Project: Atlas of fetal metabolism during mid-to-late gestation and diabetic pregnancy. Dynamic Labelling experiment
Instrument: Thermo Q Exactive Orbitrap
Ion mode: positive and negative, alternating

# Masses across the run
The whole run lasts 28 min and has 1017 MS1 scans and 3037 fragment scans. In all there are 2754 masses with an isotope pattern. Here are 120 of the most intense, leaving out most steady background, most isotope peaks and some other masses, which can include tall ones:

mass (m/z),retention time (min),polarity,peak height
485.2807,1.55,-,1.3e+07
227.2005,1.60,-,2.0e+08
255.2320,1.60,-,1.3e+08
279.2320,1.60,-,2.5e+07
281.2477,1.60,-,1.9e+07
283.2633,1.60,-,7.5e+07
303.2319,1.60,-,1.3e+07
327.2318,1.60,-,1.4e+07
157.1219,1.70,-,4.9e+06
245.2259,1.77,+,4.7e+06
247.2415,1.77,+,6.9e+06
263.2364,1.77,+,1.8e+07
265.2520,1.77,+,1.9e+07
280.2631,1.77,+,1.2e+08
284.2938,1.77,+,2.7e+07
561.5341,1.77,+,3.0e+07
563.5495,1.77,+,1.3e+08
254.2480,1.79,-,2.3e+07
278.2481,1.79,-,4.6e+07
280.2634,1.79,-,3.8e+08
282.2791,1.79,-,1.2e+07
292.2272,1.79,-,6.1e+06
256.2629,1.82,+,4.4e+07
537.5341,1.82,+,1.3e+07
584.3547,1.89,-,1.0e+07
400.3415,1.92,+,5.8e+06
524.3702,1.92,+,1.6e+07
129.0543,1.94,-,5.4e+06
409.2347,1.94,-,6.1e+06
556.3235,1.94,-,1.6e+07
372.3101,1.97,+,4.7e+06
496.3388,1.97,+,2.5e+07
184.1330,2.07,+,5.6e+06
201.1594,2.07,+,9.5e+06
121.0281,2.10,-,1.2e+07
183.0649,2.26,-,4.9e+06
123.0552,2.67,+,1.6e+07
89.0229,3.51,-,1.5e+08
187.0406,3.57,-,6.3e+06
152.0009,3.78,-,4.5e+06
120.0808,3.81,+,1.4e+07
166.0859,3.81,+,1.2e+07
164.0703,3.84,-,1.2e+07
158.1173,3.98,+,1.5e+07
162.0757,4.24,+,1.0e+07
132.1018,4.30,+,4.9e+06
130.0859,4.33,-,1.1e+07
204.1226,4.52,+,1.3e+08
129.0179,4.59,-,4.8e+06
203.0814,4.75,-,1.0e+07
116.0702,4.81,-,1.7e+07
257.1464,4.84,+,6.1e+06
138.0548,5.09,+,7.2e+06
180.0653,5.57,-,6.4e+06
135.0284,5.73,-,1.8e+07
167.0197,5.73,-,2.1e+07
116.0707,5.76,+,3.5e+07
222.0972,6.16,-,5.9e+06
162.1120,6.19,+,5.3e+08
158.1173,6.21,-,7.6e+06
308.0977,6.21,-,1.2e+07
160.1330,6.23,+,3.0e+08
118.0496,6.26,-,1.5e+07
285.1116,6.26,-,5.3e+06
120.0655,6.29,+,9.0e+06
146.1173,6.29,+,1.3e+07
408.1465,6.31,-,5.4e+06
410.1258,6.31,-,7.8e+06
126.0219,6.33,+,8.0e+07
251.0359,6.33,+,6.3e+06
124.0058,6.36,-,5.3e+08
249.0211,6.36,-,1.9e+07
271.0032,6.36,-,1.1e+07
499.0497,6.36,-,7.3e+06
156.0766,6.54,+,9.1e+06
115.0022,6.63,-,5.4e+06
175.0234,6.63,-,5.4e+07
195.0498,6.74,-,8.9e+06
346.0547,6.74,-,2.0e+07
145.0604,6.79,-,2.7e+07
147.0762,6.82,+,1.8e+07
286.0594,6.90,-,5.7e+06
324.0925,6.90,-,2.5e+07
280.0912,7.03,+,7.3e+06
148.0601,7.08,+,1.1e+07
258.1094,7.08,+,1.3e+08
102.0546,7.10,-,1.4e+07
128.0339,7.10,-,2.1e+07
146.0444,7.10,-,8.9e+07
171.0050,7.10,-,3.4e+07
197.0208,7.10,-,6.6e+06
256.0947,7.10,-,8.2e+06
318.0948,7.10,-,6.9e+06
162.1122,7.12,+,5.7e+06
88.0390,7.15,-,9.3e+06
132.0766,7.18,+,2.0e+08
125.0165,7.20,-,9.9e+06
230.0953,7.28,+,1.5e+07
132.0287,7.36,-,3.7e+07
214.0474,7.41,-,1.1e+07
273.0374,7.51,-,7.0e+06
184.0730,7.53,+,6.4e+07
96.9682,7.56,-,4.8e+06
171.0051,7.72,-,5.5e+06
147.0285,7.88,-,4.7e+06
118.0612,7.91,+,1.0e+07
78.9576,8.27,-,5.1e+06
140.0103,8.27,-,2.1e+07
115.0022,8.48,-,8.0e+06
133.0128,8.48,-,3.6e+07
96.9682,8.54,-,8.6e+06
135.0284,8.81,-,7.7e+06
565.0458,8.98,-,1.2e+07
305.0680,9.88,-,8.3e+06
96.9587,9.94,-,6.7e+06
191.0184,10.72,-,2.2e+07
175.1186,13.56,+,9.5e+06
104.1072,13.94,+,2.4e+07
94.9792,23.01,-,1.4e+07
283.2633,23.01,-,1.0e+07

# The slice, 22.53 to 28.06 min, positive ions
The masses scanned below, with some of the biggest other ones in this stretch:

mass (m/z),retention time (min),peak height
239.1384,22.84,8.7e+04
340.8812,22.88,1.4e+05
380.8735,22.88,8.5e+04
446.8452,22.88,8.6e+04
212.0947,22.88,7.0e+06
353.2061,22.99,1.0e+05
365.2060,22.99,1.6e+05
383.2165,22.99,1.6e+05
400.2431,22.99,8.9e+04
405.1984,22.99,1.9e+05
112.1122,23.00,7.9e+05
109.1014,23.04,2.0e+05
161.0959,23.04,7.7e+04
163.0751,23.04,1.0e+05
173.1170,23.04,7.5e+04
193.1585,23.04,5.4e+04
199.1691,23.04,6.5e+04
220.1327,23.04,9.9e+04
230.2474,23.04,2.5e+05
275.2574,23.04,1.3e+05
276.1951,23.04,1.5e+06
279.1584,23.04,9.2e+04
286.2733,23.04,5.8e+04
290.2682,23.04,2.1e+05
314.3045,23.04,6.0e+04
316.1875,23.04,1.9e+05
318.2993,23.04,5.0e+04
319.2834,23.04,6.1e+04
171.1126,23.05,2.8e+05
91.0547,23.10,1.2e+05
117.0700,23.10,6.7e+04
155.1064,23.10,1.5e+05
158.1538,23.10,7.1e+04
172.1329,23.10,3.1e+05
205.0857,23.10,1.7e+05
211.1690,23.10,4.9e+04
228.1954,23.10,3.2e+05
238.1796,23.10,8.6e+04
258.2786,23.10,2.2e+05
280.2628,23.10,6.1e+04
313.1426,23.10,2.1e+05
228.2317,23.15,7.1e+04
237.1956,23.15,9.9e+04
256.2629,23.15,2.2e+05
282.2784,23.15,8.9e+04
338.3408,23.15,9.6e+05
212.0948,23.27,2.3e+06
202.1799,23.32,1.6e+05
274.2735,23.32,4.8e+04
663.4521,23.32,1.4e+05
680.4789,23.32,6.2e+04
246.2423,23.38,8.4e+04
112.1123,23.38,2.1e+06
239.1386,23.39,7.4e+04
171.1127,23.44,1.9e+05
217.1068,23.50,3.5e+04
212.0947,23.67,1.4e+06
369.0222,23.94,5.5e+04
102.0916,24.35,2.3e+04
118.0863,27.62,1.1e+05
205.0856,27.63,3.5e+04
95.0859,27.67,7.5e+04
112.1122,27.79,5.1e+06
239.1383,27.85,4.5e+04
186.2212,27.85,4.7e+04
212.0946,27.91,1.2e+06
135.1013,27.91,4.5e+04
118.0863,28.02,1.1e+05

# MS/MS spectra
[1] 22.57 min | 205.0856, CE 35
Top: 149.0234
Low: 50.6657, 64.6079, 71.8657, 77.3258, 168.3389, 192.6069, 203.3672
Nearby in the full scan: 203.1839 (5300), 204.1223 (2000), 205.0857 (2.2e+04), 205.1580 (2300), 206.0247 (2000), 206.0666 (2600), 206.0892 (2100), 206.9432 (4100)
Ion formula probably C12H13O3+. This scan alone may not settle the call. (p = 0.89).
Structure candidates for C12H14O4 [M+H-H2O]+, most likely first: Diethyl phthalate, CCOC(=O)c1ccccc1C(=O)OCC: 26% | Monobutyl phthalate, CCCCOC(=O)c1ccccc1C(=O)O: 5% | none of these: 69%
Annotated peaks: 149.0234 C8H5O3+ (C4H8 lost)

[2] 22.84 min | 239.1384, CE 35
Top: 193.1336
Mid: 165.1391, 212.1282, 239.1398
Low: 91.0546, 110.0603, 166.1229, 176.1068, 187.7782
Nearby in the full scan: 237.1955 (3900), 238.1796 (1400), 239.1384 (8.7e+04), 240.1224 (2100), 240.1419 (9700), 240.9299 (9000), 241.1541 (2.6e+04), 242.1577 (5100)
Ion formula C12H19N2O3+; adduct and structure open. (p = 0.98). Likely class: Carboxylic acids and derivatives.
Structure candidates for C12H18N2O3 [M+H]+, most likely first: O=C(O)C1C2CNCC(C2)C2CCCC(=O)N21: 4% | 2-amino-6-(2-formyl-5-methylpyrrol-1-yl)hexanoic acid, Cc1ccc(C=O)n1CCCCC(N)C(=O)O (in silico): 4% | O=C(O)C1CC2(CN1)CC1(CCCC1)NC2=O: 3% | none of these: 89%
Annotated peaks: 91.0546 C7H7+ | 165.1391 C10H17N2+ (C2H2O3 lost) | 166.1229 C10H16NO+ (C2H3NO2 lost) | 176.1068 C11H14NO+ (CH5NO2 lost) | 193.1336 C11H17N2O+ (CH2O2 lost) | 212.1282 C11H18NO3+ (HCN lost) | 239.1398 C12H19N2O3+ precursor

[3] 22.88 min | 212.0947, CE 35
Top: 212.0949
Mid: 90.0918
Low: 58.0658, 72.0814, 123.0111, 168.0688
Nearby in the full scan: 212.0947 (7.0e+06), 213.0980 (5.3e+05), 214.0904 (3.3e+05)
Ion formula C7H18NO4S+; adduct and structure open. (p = 1.00). Likely class: Organic sulfonic acids and derivatives.
Annotated peaks: 58.0658 C3H8N+ | 72.0814 C4H10N+ | 90.0918 C4H12NO+ | 123.0111 C3H7O3S+ (C4H11NO lost) | 168.0688 C5H14NO3S+ (C2H4O lost) | 212.0949 C7H18NO4S+ precursor

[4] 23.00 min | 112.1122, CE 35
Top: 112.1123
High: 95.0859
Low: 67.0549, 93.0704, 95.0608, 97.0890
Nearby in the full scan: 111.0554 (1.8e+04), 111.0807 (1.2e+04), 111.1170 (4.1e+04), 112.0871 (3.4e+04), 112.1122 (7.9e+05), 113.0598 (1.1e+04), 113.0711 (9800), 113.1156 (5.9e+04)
Ion formula C7H14N+; adduct and structure open. (p = 1.00).
Annotated peaks: 67.0549 C5H7+ (C2H7N lost) | 95.0859 C7H11+ (NH3 lost) | 112.1123 C7H14N+ precursor

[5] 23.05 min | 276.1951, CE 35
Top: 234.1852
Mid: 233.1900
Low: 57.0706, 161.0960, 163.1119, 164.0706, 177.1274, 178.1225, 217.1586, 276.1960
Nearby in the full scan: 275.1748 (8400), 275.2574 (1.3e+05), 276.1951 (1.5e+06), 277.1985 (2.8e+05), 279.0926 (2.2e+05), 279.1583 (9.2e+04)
Ion formula C17H26NO2+; adduct and structure open. (p = 0.99).
Annotated peaks: 57.0706 C4H9+ | 161.0960 C11H13O+ | 177.1274 C12H17O+ (C5H9NO lost) | 233.1900 C16H25O+ (HNCO lost) | 234.1852 C15H24NO+ (C2H2O lost) | 276.1960 C17H26NO2+ precursor

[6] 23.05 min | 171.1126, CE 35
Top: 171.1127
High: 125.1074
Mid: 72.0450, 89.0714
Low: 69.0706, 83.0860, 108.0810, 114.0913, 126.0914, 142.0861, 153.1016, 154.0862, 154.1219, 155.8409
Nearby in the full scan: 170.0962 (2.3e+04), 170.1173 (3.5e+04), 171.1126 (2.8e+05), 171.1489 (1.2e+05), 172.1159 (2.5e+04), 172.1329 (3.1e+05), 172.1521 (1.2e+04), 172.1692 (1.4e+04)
Ion formula C8H15N2O2+; adduct and structure open. (p = 0.99).
Annotated peaks: 72.0450 C3H6NO+ (C5H9NO lost) | 83.0860 C6H11+ (C2H4N2O2 lost) | 89.0714 C3H9N2O+ (C5H6O lost) | 114.0913 C6H12NO+ (C2H3NO lost) | 125.1074 C7H13N2+ (CH2O2 lost) | 126.0914 C7H12NO+ (CH3NO lost) | 142.0861 C7H12NO2+ (CH3N lost) | 154.0862 C8H12NO2+ (NH3 lost) | 171.1127 C8H15N2O2+ precursor

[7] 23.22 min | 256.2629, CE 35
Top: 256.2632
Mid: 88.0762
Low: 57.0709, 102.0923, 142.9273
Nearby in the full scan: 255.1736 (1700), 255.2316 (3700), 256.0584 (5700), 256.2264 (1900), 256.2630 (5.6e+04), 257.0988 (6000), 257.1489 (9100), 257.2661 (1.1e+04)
Likely formula C16H33NO ([M+H]+, ion C16H34NO+). (p = 0.97).
Structure candidates for C16H33NO [M+H]+, most likely first: Palmitamide, CCCCCCCCCCCCCCCC(N)=O: 44% | 4-Dodecylmorpholine, CCCCCCCCCCCCN1CCOCC1: 4% | none of these: 52%
Annotated peaks: 57.0709 C4H9+ | 88.0762 C4H10NO+ | 102.0923 C5H12NO+ | 256.2632 C16H34NO+ precursor

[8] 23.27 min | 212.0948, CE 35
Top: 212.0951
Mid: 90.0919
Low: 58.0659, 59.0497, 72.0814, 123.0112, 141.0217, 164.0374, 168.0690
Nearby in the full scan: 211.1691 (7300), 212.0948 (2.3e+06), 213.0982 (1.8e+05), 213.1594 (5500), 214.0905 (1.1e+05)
Ion formula C7H18NO4S+; adduct and structure open. (p = 1.00). Likely class: Organic sulfonic acids and derivatives.
Annotated peaks: 58.0659 C3H8N+ | 59.0497 C3H7O+ | 72.0814 C4H10N+ | 90.0919 C4H12NO+ | 123.0112 C3H7O3S+ (C4H11NO lost) | 141.0217 C3H9O4S+ (C4H9N lost) | 164.0374 C5H10NO3S+ | 168.0690 C5H14NO3S+ (C2H4O lost) | 212.0951 C7H18NO4S+ precursor

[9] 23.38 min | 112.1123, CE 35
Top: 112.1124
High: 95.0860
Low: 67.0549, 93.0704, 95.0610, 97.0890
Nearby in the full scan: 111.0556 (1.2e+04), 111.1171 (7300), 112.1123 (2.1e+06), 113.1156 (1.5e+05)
Ion formula C7H14N+; adduct and structure open. (p = 1.00).
Annotated peaks: 67.0549 C5H7+ (C2H7N lost) | 95.0860 C7H11+ (NH3 lost) | 112.1124 C7H14N+ precursor

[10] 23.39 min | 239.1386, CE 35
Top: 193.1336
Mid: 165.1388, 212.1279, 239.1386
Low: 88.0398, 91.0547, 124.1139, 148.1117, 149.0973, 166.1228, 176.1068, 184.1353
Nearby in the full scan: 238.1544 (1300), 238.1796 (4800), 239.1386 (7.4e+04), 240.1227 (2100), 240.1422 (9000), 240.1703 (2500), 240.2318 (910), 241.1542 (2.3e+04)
Ion formula C12H19N2O3+; adduct and structure open. (p = 0.98). Likely class: Carboxylic acids and derivatives.
Structure candidates for C12H18N2O3 [M+H]+, most likely first: O=C(O)C1C2CNCC(C2)C2CCCC(=O)N21: 4% | 2-amino-6-(2-formyl-5-methylpyrrol-1-yl)hexanoic acid, Cc1ccc(C=O)n1CCCCC(N)C(=O)O (in silico): 4% | O=C(O)C1CC2(CN1)CC1(CCCC1)NC2=O: 3% | none of these: 89%
Annotated peaks: 88.0398 C3H6NO2+ | 91.0547 C7H7+ | 148.1117 C10H14N+ (C2H5NO3 lost) | 165.1388 C10H17N2+ (C2H2O3 lost) | 166.1228 C10H16NO+ (C2H3NO2 lost) | 176.1068 C11H14NO+ (CH5NO2 lost) | 193.1336 C11H17N2O+ (CH2O2 lost) | 212.1279 C11H18NO3+ (HCN lost) | 239.1386 C12H19N2O3+ precursor

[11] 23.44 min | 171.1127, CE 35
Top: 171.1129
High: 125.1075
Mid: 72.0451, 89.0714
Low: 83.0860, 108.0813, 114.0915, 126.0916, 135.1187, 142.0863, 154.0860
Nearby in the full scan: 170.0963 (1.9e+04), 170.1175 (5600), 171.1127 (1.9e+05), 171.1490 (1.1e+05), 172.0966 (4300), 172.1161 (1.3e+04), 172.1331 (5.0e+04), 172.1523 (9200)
Ion formula C8H15N2O2+; adduct and structure open. (p = 0.99).
Annotated peaks: 72.0451 C3H6NO+ (C5H9NO lost) | 83.0860 C6H11+ (C2H4N2O2 lost) | 89.0714 C3H9N2O+ (C5H6O lost) | 114.0915 C6H12NO+ (C2H3NO lost) | 125.1075 C7H13N2+ (CH2O2 lost) | 126.0916 C7H12NO+ (CH3NO lost) | 142.0863 C7H12NO2+ (CH3N lost) | 154.0860 C8H12NO2+ (NH3 lost) | 171.1129 C8H15N2O2+ precursor

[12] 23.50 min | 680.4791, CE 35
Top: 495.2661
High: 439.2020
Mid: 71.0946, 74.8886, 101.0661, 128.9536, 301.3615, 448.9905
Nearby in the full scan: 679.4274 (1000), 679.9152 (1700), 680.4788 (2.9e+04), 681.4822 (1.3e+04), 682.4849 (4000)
Ion formula C42H67NO4P+; adduct and structure open. Another ion of the same compound would help confirm this. (p = 0.91).
Annotated peaks: 439.2020 C26H32O4P+ | 495.2661 C30H40O4P+

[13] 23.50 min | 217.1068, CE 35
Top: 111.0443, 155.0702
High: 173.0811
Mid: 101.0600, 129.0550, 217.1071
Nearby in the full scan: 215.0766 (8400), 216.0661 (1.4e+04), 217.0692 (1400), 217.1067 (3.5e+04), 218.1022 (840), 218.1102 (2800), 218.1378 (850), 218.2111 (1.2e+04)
Ion formula probably C10H17O5+. (p = 0.63).
Structure candidates for C10H16O5 [M+H]+, most likely first: Lactone G (AA-DEG), O=C1CCCCC(=O)OCCOCCO1: 10% | none of these: 90%
Annotated peaks: 101.0600 C5H9O2+ | 111.0443 C6H7O2+ | 129.0550 C6H9O3+ (C4H8O2 lost) | 155.0702 C8H11O3+ (C2H6O2 lost) | 173.0811 C8H13O4+ (C2H4O lost) | 217.1071 C10H17O5+ precursor

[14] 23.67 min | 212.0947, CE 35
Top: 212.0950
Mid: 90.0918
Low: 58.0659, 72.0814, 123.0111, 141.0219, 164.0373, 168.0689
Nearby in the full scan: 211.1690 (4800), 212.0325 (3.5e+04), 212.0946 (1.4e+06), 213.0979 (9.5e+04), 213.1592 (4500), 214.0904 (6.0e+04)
Ion formula C7H18NO4S+; adduct and structure open. (p = 1.00). Likely class: Organic sulfonic acids and derivatives.
Annotated peaks: 58.0659 C3H8N+ | 72.0814 C4H10N+ | 90.0918 C4H12NO+ | 123.0111 C3H7O3S+ (C4H11NO lost) | 141.0219 C3H9O4S+ (C4H9N lost) | 164.0373 C5H10NO3S+ | 168.0689 C5H14NO3S+ (C2H4O lost) | 212.0950 C7H18NO4S+ precursor

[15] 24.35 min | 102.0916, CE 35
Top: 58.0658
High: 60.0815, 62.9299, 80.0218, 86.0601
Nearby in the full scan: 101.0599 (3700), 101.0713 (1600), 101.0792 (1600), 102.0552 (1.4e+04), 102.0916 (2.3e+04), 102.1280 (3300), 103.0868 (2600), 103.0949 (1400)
Ion formula probably C5H12NO+. The call may need more than this one scan. (p = 0.81).
Annotated peaks: 58.0658 C3H8N+ (C2H4O lost) | 60.0815 C3H10N+ (C2H2O lost) | 86.0601 C4H8NO+ (CH4 lost)

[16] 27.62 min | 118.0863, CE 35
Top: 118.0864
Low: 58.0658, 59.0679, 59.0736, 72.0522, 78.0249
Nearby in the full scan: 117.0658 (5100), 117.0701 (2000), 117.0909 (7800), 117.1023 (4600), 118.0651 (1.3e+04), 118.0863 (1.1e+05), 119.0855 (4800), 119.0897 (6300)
Ion formula C5H12NO2+; adduct and structure open. (p = 1.00). Likely class: Carboxylic acids and derivatives.
Annotated peaks: 58.0658 C3H8N+ (C2H4O2 lost) | 118.0864 C5H12NO2+ precursor

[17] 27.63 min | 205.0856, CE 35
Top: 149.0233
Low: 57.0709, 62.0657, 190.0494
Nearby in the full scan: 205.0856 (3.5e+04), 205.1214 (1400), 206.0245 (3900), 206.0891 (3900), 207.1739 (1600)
Ion formula C12H13O3+; adduct and structure open. (p = 1.00).
Structure candidates for C12H14O4 [M+H-H2O]+, most likely first: Diethyl phthalate, CCOC(=O)c1ccccc1C(=O)OCC: 27% | Monobutyl phthalate, CCCCOC(=O)c1ccccc1C(=O)O: 5% | none of these: 68%
Annotated peaks: 149.0233 C8H5O3+ (C4H8 lost)

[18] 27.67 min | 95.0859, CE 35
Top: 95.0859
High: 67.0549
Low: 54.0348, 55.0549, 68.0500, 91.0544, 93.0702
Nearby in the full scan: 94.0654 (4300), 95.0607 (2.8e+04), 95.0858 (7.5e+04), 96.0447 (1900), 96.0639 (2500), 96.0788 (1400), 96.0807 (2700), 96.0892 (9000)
Ion formula C7H11+; adduct and structure open. (p = 1.00).
Annotated peaks: 55.0549 C4H7+ (C3H4 lost) | 67.0549 C5H7+ (C2H4 lost) | 95.0859 C7H11+ precursor

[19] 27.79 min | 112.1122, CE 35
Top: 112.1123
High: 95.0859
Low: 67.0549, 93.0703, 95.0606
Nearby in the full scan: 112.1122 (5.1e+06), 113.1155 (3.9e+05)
Ion formula C7H14N+; adduct and structure open. (p = 1.00).
Annotated peaks: 67.0549 C5H7+ (C2H7N lost) | 95.0859 C7H11+ (NH3 lost) | 112.1123 C7H14N+ precursor

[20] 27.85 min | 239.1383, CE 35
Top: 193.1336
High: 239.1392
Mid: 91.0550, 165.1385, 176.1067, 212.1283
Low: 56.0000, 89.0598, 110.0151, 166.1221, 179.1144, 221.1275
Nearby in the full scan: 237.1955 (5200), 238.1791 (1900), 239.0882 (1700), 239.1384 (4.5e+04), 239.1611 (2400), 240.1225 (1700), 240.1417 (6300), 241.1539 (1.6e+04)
Ion formula C12H19N2O3+; adduct and structure open. (p = 0.98).
Structure candidates for C12H18N2O3 [M+H]+, most likely first: O=C(O)C1C2CNCC(C2)C2CCCC(=O)N21: 4% | 2-amino-6-(2-formyl-5-methylpyrrol-1-yl)hexanoic acid, Cc1ccc(C=O)n1CCCCC(N)C(=O)O (in silico): 4% | O=C(O)C1CC2(CN1)CC1(CCCC1)NC2=O: 3% | none of these: 89%
Annotated peaks: 91.0550 C7H7+ | 165.1385 C10H17N2+ (C2H2O3 lost) | 166.1221 C10H16NO+ (C2H3NO2 lost) | 176.1067 C11H14NO+ (CH5NO2 lost) | 193.1336 C11H17N2O+ (CH2O2 lost) | 212.1283 C11H18NO3+ (HCN lost) | 221.1275 C12H17N2O2+ (H2O lost) | 239.1392 C12H19N2O3+ precursor

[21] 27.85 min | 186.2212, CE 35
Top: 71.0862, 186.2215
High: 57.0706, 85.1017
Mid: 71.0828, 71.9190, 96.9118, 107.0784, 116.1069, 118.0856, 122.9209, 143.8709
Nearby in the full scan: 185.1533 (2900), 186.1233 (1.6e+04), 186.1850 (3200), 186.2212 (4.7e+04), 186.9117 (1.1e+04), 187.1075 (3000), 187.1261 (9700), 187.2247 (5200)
Ion formula C12H28N+; adduct and structure open. (p = 0.98). Likely class: Organonitrogen compounds.
Annotated peaks: 57.0706 C4H9+ | 71.0862 C5H11+ | 85.1017 C6H13+ | 186.2215 C12H28N+ precursor

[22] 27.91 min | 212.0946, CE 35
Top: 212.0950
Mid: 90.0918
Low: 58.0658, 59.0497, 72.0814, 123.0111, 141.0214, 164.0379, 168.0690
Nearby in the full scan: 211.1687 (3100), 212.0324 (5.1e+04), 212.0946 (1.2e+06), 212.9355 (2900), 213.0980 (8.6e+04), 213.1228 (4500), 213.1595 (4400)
Ion formula C7H18NO4S+; adduct and structure open. (p = 1.00). Likely class: Organic sulfonic acids and derivatives.
Annotated peaks: 58.0658 C3H8N+ | 59.0497 C3H7O+ | 72.0814 C4H10N+ | 90.0918 C4H12NO+ | 123.0111 C3H7O3S+ (C4H11NO lost) | 141.0214 C3H9O4S+ (C4H9N lost) | 164.0379 C5H10NO3S+ | 168.0690 C5H14NO3S+ (C2H4O lost) | 212.0950 C7H18NO4S+ precursor

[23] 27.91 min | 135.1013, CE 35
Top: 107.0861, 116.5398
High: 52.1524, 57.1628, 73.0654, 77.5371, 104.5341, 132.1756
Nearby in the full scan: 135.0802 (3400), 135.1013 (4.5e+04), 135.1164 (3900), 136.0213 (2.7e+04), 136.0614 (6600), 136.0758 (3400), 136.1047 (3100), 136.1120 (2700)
Ion formula C6H15O3+; adduct and structure open. Some main peaks are unassigned, so the spectrum may be mixed.

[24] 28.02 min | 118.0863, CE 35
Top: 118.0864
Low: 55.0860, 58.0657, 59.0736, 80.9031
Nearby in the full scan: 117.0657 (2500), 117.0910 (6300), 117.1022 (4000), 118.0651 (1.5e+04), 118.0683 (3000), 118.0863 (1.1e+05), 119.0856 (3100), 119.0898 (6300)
Ion formula C5H12NO2+; adduct and structure open. (p = 1.00). Likely class: Carboxylic acids and derivatives.
Annotated peaks: 58.0657 C3H8N+ (C2H4O2 lost) | 118.0864 C5H12NO2+ precursor

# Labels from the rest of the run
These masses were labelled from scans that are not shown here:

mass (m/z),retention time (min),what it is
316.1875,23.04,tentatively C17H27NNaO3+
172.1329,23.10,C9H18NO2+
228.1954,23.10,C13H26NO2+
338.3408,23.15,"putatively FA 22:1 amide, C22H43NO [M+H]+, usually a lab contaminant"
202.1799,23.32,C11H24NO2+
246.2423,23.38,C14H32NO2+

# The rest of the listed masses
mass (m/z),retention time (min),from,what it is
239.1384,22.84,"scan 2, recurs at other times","C12H19N2O3+ (perhaps background, or a peak's tail)"
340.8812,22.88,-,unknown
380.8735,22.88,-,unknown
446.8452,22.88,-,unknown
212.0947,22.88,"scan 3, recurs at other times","C7H18NO4S+ (perhaps background, or a peak's tail)"
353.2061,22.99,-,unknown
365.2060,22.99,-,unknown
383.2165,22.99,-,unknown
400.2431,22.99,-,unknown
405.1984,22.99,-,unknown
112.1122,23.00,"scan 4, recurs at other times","C7H14N+ (perhaps background, or a peak's tail)"
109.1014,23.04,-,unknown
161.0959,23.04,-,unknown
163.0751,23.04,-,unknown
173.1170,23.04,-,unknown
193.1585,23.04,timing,probably [M+H-H2O]+ of the molecule that gives 228.1954 (C13H22O2)
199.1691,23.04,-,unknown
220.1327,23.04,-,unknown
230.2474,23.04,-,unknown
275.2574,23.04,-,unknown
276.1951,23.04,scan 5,C17H26NO2+
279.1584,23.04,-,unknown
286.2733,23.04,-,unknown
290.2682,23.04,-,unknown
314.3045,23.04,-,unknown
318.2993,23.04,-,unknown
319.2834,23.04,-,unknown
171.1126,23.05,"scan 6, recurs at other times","C8H15N2O2+ (perhaps background, or a peak's tail)"
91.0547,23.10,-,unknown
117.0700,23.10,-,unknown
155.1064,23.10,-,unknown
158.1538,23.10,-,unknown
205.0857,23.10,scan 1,tentatively C12H13O3+
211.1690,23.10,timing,probably [M+H]+ of the molecule that gives 228.1954 (C13H22O2)
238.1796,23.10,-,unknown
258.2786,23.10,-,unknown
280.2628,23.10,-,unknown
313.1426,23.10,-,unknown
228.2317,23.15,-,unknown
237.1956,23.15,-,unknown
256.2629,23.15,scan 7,probably C16H33NO [M+H]+
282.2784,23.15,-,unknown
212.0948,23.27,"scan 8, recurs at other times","C7H18NO4S+ (perhaps background, or a peak's tail)"
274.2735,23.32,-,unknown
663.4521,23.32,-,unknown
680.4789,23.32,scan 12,probably C42H67NO4P+
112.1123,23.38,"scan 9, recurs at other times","C7H14N+ (perhaps background, or a peak's tail)"
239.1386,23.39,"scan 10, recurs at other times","C12H19N2O3+ (perhaps background, or a peak's tail)"
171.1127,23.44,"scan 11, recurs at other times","C8H15N2O2+ (perhaps background, or a peak's tail)"
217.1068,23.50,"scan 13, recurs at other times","tentatively C10H17O5+ (perhaps background, or a peak's tail)"
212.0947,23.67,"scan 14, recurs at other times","C7H18NO4S+ (perhaps background, or a peak's tail)"
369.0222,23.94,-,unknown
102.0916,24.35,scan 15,tentatively C5H12NO+
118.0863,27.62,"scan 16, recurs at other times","C5H12NO2+ (perhaps background, or a peak's tail)"
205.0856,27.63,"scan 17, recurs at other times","C12H13O3+ (perhaps background, or a peak's tail)"
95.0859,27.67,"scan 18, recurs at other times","C7H11+ (perhaps background, or a peak's tail)"
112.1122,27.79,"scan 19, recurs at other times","C7H14N+ (perhaps background, or a peak's tail)"
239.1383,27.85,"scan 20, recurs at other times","C12H19N2O3+ (perhaps background, or a peak's tail)"
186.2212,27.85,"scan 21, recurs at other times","C12H28N+ (perhaps background, or a peak's tail)"
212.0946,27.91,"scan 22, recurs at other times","C7H18NO4S+ (perhaps background, or a peak's tail)"
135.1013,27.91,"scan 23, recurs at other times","probably C6H15O3+ (the spectrum may be mixed) (perhaps background, or a peak's tail)"
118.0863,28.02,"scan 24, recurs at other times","C5H12NO2+ (perhaps background, or a peak's tail)"

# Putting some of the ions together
- At 23.10 min, 3 masses probably come from one molecule, C13H22O2: 228.1954 [M+NH4]+, 211.1690 [M+H]+ and 193.1585 [M+H-H2O]+.